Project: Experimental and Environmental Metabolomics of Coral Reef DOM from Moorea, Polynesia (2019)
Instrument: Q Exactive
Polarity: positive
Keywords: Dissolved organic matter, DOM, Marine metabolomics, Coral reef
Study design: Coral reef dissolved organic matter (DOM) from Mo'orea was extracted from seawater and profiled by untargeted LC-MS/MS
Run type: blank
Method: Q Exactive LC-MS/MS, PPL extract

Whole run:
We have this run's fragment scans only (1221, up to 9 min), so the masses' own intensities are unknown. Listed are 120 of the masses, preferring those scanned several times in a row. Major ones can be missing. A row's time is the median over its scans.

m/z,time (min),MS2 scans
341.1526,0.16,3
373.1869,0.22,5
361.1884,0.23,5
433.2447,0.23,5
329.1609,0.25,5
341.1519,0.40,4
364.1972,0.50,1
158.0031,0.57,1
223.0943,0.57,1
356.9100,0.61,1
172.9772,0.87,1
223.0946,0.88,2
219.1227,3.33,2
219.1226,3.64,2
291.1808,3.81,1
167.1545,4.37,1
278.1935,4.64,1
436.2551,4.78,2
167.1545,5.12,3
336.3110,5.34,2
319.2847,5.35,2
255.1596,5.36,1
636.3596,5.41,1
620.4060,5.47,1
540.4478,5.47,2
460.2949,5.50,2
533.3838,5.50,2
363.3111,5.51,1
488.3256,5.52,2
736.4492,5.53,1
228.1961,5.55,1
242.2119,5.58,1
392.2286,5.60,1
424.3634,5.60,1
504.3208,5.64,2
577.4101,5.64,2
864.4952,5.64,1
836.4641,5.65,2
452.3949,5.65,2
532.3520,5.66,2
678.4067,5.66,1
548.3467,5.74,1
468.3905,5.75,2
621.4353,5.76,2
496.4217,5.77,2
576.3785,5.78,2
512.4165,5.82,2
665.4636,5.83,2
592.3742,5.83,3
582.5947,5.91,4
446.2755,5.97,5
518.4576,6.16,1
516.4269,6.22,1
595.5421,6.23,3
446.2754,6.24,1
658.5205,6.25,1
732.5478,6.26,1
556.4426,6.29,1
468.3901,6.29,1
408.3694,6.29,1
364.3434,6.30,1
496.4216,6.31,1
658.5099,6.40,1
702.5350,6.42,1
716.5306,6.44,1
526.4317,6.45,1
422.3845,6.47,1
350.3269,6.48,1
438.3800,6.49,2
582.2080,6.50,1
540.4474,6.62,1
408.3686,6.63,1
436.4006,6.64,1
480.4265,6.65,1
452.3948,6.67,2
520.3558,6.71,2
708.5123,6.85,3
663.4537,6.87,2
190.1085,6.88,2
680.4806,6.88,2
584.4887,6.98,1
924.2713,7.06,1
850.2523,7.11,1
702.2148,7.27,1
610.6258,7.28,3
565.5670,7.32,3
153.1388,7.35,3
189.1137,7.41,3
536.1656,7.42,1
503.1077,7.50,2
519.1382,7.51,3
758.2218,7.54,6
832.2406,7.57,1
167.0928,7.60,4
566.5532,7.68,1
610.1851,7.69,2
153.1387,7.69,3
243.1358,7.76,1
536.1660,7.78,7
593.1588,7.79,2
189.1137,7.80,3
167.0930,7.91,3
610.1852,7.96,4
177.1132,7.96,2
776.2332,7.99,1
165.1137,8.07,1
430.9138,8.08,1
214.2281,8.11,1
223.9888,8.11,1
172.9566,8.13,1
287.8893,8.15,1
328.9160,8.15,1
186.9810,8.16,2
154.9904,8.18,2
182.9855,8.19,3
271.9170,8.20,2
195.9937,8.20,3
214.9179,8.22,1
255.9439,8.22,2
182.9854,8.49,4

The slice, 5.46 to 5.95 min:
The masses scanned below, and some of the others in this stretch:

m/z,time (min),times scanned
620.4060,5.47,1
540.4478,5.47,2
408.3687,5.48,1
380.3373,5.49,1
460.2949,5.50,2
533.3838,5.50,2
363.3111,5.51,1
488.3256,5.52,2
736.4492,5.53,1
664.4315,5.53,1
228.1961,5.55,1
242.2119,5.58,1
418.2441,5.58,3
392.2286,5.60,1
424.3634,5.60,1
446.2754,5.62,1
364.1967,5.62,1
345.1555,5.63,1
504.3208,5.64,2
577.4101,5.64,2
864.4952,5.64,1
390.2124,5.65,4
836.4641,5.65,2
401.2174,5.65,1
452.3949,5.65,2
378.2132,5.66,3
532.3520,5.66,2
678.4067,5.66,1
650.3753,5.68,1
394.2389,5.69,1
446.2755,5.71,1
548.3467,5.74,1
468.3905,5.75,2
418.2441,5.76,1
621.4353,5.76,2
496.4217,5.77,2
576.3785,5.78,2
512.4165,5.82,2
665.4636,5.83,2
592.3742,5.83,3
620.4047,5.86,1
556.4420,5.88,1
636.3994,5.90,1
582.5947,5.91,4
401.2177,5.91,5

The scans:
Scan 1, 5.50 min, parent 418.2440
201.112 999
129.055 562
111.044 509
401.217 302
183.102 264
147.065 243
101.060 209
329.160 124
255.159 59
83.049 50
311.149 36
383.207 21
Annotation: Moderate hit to (AA-BD)2 cylic, C1CCOC(=O)CCCCC(=O)OCCCCOC(=O)CCCCC(=O)OC1; C20H32O8 as [M+NH4]+. The formula is firmer than the structure.
Peaks: m/z 83.049 C5H7O+; m/z 101.060 C5H9O2+; m/z 111.044 C6H7O2+; m/z 147.065 C6H11O4+; m/z 183.102 C10H15O3+; m/z 201.112 C10H17O4+; m/z 255.159 C14H23O4+; m/z 401.217 C20H33O8+ (loss of NH3)

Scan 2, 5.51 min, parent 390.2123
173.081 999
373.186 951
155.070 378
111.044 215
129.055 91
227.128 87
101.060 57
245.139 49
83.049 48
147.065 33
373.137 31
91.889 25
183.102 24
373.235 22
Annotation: C18H32NO8+; most likely C18H28O8 as [M+NH4]+. No structure assigned. Confidence 1.00. Class: Carboxylic acids and derivatives.
Peaks: m/z 83.049 C5H7O+; m/z 101.060 C5H9O2+; m/z 111.044 C6H7O2+; m/z 155.070 C8H11O3+; m/z 173.081 C8H13O4+; m/z 227.128 C12H19O4+; m/z 245.139 C12H21O5+; m/z 373.186 C18H29O8+ (loss of NH3)
Chance of each structure for C18H28O8 [M+NH4]+: O=C1CCCCC(=O)OCCOC(=O)CCCCC(=O)OCCCCO1 (in silico) 0.11; something else 0.89

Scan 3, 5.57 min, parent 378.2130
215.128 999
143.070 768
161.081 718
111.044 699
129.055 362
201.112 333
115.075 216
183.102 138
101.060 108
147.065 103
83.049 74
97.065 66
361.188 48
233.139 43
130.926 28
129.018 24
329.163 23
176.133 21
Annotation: C17H32NO8+; most likely C17H28O8 as [M+NH4]+. No structure assigned. Confidence 1.00. Class: Carboxylic acids and derivatives.
Peaks: m/z 83.049 C5H7O+; m/z 97.065 C6H9O+; m/z 101.060 C5H9O2+; m/z 111.044 C6H7O2+; m/z 115.075 C6H11O2+; m/z 143.070 C7H11O3+; m/z 147.065 C6H11O4+; m/z 161.081 C7H13O4+; m/z 183.102 C10H15O3+; m/z 201.112 C10H17O4+; m/z 215.128 C11H19O4+; m/z 233.139 C11H21O5+; m/z 361.188 C17H29O8+ (loss of NH3)
Chance of each structure for C17H28O8 [M+NH4]+: COC(=O)CCCCC(=O)OCCCCOC(=O)CCCCC(=O)O (in silico) 0.07; O=C(O)CCCCCC(=O)OCCCCOC(=O)CCCCC(=O)O (in silico) 0.04; something else 0.89

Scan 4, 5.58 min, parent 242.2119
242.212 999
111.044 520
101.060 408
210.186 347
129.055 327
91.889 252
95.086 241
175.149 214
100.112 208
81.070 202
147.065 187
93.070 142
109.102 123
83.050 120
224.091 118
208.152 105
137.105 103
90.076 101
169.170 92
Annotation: Best ion formula, uncertain: C14H28NO2+. Confidence 0.81.
Peaks: m/z 81.070 C6H9+; m/z 83.050 C5H7O+; m/z 93.070 C7H9+; m/z 95.086 C7H11+; m/z 100.112 C6H14N+; m/z 101.060 C5H9O2+; m/z 109.102 C8H13+; m/z 111.044 C6H7O2+; m/z 175.149 C13H19+; m/z 210.186 C13H24NO+ (loss of CH4O); m/z 242.212 precursor
Chance of each structure for C14H27NO2 [M+H]+: methyl (Z)-13-aminotridec-8-enoate, COC(=O)CCCCCCC=CCCCCN 0.15; something else 0.85

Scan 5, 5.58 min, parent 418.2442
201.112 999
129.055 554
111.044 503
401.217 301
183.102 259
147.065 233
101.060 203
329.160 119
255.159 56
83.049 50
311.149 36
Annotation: C20H32O8, [M+NH4]+: (AA-BD)2 cylic or an isomer (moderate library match). O=C1CCCCC(=O)OCCCCOC(=O)CCCCC(=O)OCCCCO1.
Peaks: m/z 83.049 C5H7O+; m/z 101.060 C5H9O2+; m/z 111.044 C6H7O2+; m/z 147.065 C6H11O4+; m/z 183.102 C10H15O3+; m/z 201.112 C10H17O4+; m/z 255.159 C14H23O4+; m/z 401.217 C20H33O8+ (loss of NH3)

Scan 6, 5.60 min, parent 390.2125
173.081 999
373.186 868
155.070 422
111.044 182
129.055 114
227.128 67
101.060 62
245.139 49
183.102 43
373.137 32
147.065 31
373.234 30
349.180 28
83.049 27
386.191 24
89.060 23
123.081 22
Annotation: C18H32NO8+; most likely C18H28O8 as [M+NH4]+. No structure assigned. Confidence 1.00. Class: Carboxylic acids and derivatives.
Peaks: m/z 101.060 C5H9O2+; m/z 111.044 C6H7O2+; m/z 155.070 C8H11O3+; m/z 173.081 C8H13O4+; m/z 183.102 C10H15O3+; m/z 227.128 C12H19O4+; m/z 245.139 C12H21O5+; m/z 373.186 C18H29O8+ (loss of NH3)
Chance of each structure for C18H28O8 [M+NH4]+: O=C1CCCCC(=O)OCCOC(=O)CCCCC(=O)OCCCCO1 (in silico) 0.11; something else 0.89

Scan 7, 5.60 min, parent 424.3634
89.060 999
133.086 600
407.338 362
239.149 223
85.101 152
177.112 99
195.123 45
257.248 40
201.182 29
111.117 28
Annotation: [M+NH4]+ of C22H46O6; probably Laureth-5, CCCCCCCCCCCCOCCOCCOCCOCCOCCO or a near isomer. Confidence 0.82. Class: Organooxygen compounds.
Peaks: m/z 85.101 C6H13+; m/z 195.123 C8H19O5+; m/z 239.149 C10H23O6+; m/z 407.338 C22H47O6+ (loss of NH3)

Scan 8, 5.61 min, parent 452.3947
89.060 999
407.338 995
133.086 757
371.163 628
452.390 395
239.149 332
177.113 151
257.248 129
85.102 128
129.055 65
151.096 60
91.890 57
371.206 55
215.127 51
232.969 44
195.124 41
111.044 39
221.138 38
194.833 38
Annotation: [M+NH4]+ of C24H50O6; a weak lead is CCCCCCCCCCCCCCOCCOCCOCCOCCOCCO or something close to it. Confidence 0.67. Class: Organooxygen compounds.
Peaks: m/z 85.102 C6H13+; m/z 151.096 C6H15O4+; m/z 195.124 C8H19O5+; m/z 215.127 C11H19O4+; m/z 239.149 C10H23O6+; m/z 407.338 C22H47O6+ (loss of C2H7N); m/z 452.390 precursor

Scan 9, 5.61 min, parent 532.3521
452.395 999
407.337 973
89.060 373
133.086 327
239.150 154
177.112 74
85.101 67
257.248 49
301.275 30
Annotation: Ion formula C24H54NO9S+; adduct and structure open. Confidence 0.97. Class: Organic sulfuric acids and derivatives. A better scan would help confirm this.
Peaks: m/z 85.101 C6H13+; m/z 89.060 C4H9O2+; m/z 133.086 C6H13O3+; m/z 177.112 C8H17O4+; m/z 239.150 C10H23O6+; m/z 257.248 C16H33O2+; m/z 407.337 C22H47O6+

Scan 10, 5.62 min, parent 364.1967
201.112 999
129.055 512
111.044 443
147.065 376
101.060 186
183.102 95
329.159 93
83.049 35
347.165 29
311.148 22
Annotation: C16H30NO8+; most likely C16H26O8 as [M+NH4]+. No structure assigned. Confidence 1.00. Class: Carboxylic acids and derivatives.
Peaks: m/z 101.060 C5H9O2+; m/z 111.044 C6H7O2+; m/z 147.065 C6H11O4+; m/z 183.102 C10H15O3+; m/z 201.112 C10H17O4+; m/z 329.159 C16H25O7+ (loss of H2O + NH3)
Chance of each structure for C16H26O8 [M+NH4]+: 6-[4-(5-carboxypentanoyloxy)butoxy]-6-oxohexanoic acid, O=C(O)CCCCC(=O)OCCCCOC(=O)CCCCC(=O)O 0.61; 6-[3-(5-carboxypentanoyloxy)butoxy]-6-oxohexanoic acid, CC(CCOC(=O)CCCCC(=O)O)OC(=O)CCCCC(=O)O 0.15; something else 0.24

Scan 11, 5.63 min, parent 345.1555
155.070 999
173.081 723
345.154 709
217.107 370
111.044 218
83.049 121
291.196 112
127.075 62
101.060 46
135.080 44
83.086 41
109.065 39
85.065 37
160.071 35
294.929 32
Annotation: Ion formula C16H25O8+; adduct and structure open. Confidence 0.99.
Peaks: m/z 83.049 C5H7O+; m/z 83.086 C6H11+; m/z 101.060 C5H9O2+; m/z 111.044 C6H7O2+; m/z 127.075 C7H11O2+; m/z 135.080 C9H11O+; m/z 155.070 C8H11O3+; m/z 173.081 C8H13O4+; m/z 217.107 C10H17O5+; m/z 345.154 precursor

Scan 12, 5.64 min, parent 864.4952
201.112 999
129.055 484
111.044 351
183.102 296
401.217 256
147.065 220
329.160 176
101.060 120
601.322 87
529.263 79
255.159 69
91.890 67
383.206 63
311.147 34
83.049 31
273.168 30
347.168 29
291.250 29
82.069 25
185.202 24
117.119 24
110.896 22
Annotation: Best ion formula, uncertain: C42H74NO17+. Confidence 0.51.
Peaks: m/z 101.060 C5H9O2+; m/z 111.044 C6H7O2+; m/z 147.065 C6H11O4+; m/z 183.102 C10H15O3+; m/z 201.112 C10H17O4+; m/z 255.159 C14H23O4+; m/z 329.160 C16H25O7+; m/z 383.206 C20H31O7+; m/z 401.217 C20H33O8+; m/z 529.263 C26H41O11+; m/z 601.322 C30H49O12+

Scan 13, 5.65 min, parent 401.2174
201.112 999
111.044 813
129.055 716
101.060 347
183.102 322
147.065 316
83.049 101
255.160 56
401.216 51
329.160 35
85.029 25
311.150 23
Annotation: Ion formula C20H33O8+; adduct and structure open. Confidence 1.00. Class: Carboxylic acids and derivatives.
Peaks: m/z 83.049 C5H7O+; m/z 101.060 C5H9O2+; m/z 111.044 C6H7O2+; m/z 147.065 C6H11O4+; m/z 183.102 C10H15O3+; m/z 201.112 C10H17O4+; m/z 255.160 C14H23O4+; m/z 401.216 precursor

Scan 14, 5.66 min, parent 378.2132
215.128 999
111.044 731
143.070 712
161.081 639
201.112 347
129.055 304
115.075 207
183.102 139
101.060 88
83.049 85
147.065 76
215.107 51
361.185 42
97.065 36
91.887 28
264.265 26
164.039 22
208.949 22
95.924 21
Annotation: C17H32NO8+; most likely C17H28O8 as [M+NH4]+. No structure assigned. Confidence 1.00. Class: Carboxylic acids and derivatives.
Peaks: m/z 83.049 C5H7O+; m/z 101.060 C5H9O2+; m/z 111.044 C6H7O2+; m/z 115.075 C6H11O2+; m/z 143.070 C7H11O3+; m/z 147.065 C6H11O4+; m/z 161.081 C7H13O4+; m/z 183.102 C10H15O3+; m/z 201.112 C10H17O4+; m/z 215.107 C14H15O2+; m/z 215.128 C11H19O4+; m/z 361.185 C17H29O8+ (loss of NH3)
Chance of each structure for C17H28O8 [M+NH4]+: COC(=O)CCCCC(=O)OCCCCOC(=O)CCCCC(=O)O (in silico) 0.07; O=C(O)CCCCCC(=O)OCCCCOC(=O)CCCCC(=O)O (in silico) 0.04; something else 0.89

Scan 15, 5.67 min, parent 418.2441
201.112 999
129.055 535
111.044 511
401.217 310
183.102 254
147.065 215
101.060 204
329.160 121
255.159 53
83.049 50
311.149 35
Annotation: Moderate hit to (AA-BD)2 cylic, O=C1CCCCC(=O)OCCCCOC(=O)CCCCC(=O)OCCCCO1; C20H32O8 as [M+NH4]+. The formula is firmer than the structure.
Peaks: m/z 83.049 C5H7O+; m/z 101.060 C5H9O2+; m/z 111.044 C6H7O2+; m/z 147.065 C6H11O4+; m/z 183.102 C10H15O3+; m/z 201.112 C10H17O4+; m/z 255.159 C14H23O4+; m/z 401.217 C20H33O8+ (loss of NH3)

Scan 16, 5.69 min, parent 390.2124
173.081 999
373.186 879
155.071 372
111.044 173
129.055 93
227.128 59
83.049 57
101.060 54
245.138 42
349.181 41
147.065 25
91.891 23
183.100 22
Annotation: C18H32NO8+; most likely C18H28O8 as [M+NH4]+. No structure assigned. Confidence 1.00. Class: Carboxylic acids and derivatives.
Peaks: m/z 83.049 C5H7O+; m/z 101.060 C5H9O2+; m/z 111.044 C6H7O2+; m/z 155.071 C8H11O3+; m/z 173.081 C8H13O4+; m/z 227.128 C12H19O4+; m/z 245.138 C12H21O5+; m/z 373.186 C18H29O8+ (loss of NH3)
Chance of each structure for C18H28O8 [M+NH4]+: O=C1CCCCC(=O)OCCOC(=O)CCCCC(=O)OCCCCO1 (in silico) 0.11; something else 0.89

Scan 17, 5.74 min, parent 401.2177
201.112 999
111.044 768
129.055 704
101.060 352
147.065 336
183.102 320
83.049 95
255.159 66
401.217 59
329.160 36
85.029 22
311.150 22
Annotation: Ion formula C20H33O8+; adduct and structure open. Confidence 1.00. Class: Carboxylic acids and derivatives.
Peaks: m/z 83.049 C5H7O+; m/z 101.060 C5H9O2+; m/z 111.044 C6H7O2+; m/z 147.065 C6H11O4+; m/z 183.102 C10H15O3+; m/z 201.112 C10H17O4+; m/z 255.159 C14H23O4+; m/z 401.217 precursor

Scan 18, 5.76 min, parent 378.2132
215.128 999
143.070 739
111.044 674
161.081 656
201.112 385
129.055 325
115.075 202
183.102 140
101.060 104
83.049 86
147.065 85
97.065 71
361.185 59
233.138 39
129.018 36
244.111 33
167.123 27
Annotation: C17H32NO8+; most likely C17H28O8 as [M+NH4]+. No structure assigned. Confidence 1.00. Class: Carboxylic acids and derivatives.
Peaks: m/z 83.049 C5H7O+; m/z 97.065 C6H9O+; m/z 101.060 C5H9O2+; m/z 111.044 C6H7O2+; m/z 115.075 C6H11O2+; m/z 143.070 C7H11O3+; m/z 147.065 C6H11O4+; m/z 161.081 C7H13O4+; m/z 183.102 C10H15O3+; m/z 201.112 C10H17O4+; m/z 215.128 C11H19O4+; m/z 361.185 C17H29O8+ (loss of NH3)
Chance of each structure for C17H28O8 [M+NH4]+: COC(=O)CCCCC(=O)OCCCCOC(=O)CCCCC(=O)O (in silico) 0.07; O=C(O)CCCCCC(=O)OCCCCOC(=O)CCCCC(=O)O (in silico) 0.04; something else 0.89

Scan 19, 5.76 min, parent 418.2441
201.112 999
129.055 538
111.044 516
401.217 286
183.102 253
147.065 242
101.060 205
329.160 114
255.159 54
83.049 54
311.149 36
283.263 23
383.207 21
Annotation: [M+NH4]+ of C20H32O8. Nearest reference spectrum (AA-BD)2 cylic, O=C1CCCCC(=O)OCCCCOC(=O)CCCCC(=O)OCCCCO1; the fit is partial, so an isomer is as likely.
Peaks: m/z 83.049 C5H7O+; m/z 101.060 C5H9O2+; m/z 111.044 C6H7O2+; m/z 147.065 C6H11O4+; m/z 183.102 C10H15O3+; m/z 201.112 C10H17O4+; m/z 255.159 C14H23O4+; m/z 401.217 C20H33O8+ (loss of NH3)

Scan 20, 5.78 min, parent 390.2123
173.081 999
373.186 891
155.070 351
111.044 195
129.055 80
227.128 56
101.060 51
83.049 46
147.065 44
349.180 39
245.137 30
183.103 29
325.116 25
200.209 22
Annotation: C18H32NO8+; most likely C18H28O8 as [M+NH4]+. No structure assigned. Confidence 1.00. Class: Carboxylic acids and derivatives.
Peaks: m/z 83.049 C5H7O+; m/z 101.060 C5H9O2+; m/z 111.044 C6H7O2+; m/z 147.065 C6H11O4+; m/z 155.070 C8H11O3+; m/z 173.081 C8H13O4+; m/z 227.128 C12H19O4+; m/z 373.186 C18H29O8+ (loss of NH3)
Chance of each structure for C18H28O8 [M+NH4]+: O=C1CCCCC(=O)OCCOC(=O)CCCCC(=O)OCCCCO1 (in silico) 0.11; something else 0.89

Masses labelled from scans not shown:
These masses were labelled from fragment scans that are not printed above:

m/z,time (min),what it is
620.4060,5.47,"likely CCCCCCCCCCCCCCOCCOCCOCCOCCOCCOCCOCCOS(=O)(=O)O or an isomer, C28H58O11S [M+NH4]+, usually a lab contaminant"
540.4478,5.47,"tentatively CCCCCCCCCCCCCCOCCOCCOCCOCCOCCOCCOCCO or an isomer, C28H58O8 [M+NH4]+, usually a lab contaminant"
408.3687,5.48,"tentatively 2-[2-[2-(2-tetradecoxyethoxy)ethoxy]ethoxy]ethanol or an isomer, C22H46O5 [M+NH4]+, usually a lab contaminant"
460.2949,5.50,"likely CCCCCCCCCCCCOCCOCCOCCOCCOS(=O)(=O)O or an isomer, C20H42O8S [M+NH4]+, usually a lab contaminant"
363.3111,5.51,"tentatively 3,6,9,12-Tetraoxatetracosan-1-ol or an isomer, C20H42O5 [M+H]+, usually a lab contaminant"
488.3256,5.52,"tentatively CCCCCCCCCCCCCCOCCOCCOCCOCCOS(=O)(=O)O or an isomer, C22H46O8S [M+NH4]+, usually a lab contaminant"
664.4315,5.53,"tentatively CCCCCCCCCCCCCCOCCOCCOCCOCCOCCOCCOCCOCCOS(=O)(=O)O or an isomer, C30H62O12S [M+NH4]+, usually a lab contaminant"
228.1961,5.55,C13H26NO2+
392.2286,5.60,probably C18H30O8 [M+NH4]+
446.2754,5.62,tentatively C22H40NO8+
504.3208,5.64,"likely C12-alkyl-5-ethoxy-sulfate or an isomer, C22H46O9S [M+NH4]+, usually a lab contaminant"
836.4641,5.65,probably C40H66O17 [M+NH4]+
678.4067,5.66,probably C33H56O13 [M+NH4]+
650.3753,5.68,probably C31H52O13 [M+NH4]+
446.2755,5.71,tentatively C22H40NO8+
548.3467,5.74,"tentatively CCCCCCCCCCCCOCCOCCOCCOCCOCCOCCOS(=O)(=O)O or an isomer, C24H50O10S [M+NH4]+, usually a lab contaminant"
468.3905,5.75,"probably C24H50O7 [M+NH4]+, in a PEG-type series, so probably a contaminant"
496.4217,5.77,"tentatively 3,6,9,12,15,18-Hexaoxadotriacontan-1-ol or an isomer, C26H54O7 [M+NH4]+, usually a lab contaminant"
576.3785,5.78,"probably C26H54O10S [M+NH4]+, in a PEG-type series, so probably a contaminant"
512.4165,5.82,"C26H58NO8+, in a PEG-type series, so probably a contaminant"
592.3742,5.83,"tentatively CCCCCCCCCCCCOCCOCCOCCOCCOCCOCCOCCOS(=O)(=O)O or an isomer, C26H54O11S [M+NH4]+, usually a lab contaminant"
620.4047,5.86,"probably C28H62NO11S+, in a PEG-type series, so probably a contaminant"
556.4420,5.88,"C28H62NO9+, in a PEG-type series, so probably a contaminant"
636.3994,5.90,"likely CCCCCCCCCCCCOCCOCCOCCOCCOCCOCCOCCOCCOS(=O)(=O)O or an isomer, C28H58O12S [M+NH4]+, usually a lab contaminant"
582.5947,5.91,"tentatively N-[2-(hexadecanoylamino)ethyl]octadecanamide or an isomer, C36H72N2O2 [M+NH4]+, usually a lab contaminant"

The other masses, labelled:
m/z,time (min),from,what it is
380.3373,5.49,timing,"probably [M+NH4]+ of the molecule that gives 363.3111 (tentatively 3,6,9,12-Tetraoxatetracosan-1-ol or an isomer), usually a lab contaminant"
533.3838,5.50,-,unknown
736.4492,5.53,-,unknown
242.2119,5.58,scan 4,tentatively C14H28NO2+
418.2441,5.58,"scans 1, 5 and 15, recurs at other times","tentatively (AA-BD)2 cylic or an isomer, C20H32O8 [M+NH4]+, usually a lab contaminant (perhaps background, or a peak's tail)"
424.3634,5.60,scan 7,"likely Laureth-5 or an isomer, C22H46O6 [M+NH4]+, usually a lab contaminant"
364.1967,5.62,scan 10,probably C16H26O8 [M+NH4]+
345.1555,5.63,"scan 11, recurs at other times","C16H25O8+ (perhaps background, or a peak's tail)"
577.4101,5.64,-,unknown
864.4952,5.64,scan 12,tentatively C42H74NO17+
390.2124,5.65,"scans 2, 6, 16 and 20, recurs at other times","probably C18H28O8 [M+NH4]+ (perhaps background, or a peak's tail)"
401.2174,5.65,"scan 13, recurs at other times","C20H33O8+ (perhaps background, or a peak's tail)"
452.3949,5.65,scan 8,"tentatively CCCCCCCCCCCCCCOCCOCCOCCOCCOCCO or an isomer, C24H50O6 [M+NH4]+, usually a lab contaminant"
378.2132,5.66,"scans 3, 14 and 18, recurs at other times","probably C17H28O8 [M+NH4]+ (perhaps background, or a peak's tail)"
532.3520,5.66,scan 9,"probably C24H54NO9S+, in a PEG-type series, so probably a contaminant"
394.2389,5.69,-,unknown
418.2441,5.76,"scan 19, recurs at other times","tentatively (AA-BD)2 cylic or an isomer, C20H32O8 [M+NH4]+, usually a lab contaminant (perhaps background, or a peak's tail)"
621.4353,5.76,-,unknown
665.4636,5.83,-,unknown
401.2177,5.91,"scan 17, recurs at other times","C20H33O8+ (perhaps background, or a peak's tail)"

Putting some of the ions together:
- At 5.51 min, 2 masses probably come from one molecule, tentatively 3,6,9,12-Tetraoxatetracosan-1-ol or an isomer (C20H42O5), usually a lab contaminant: 363.3111 [M+H]+ and 380.3373 [M+NH4]+.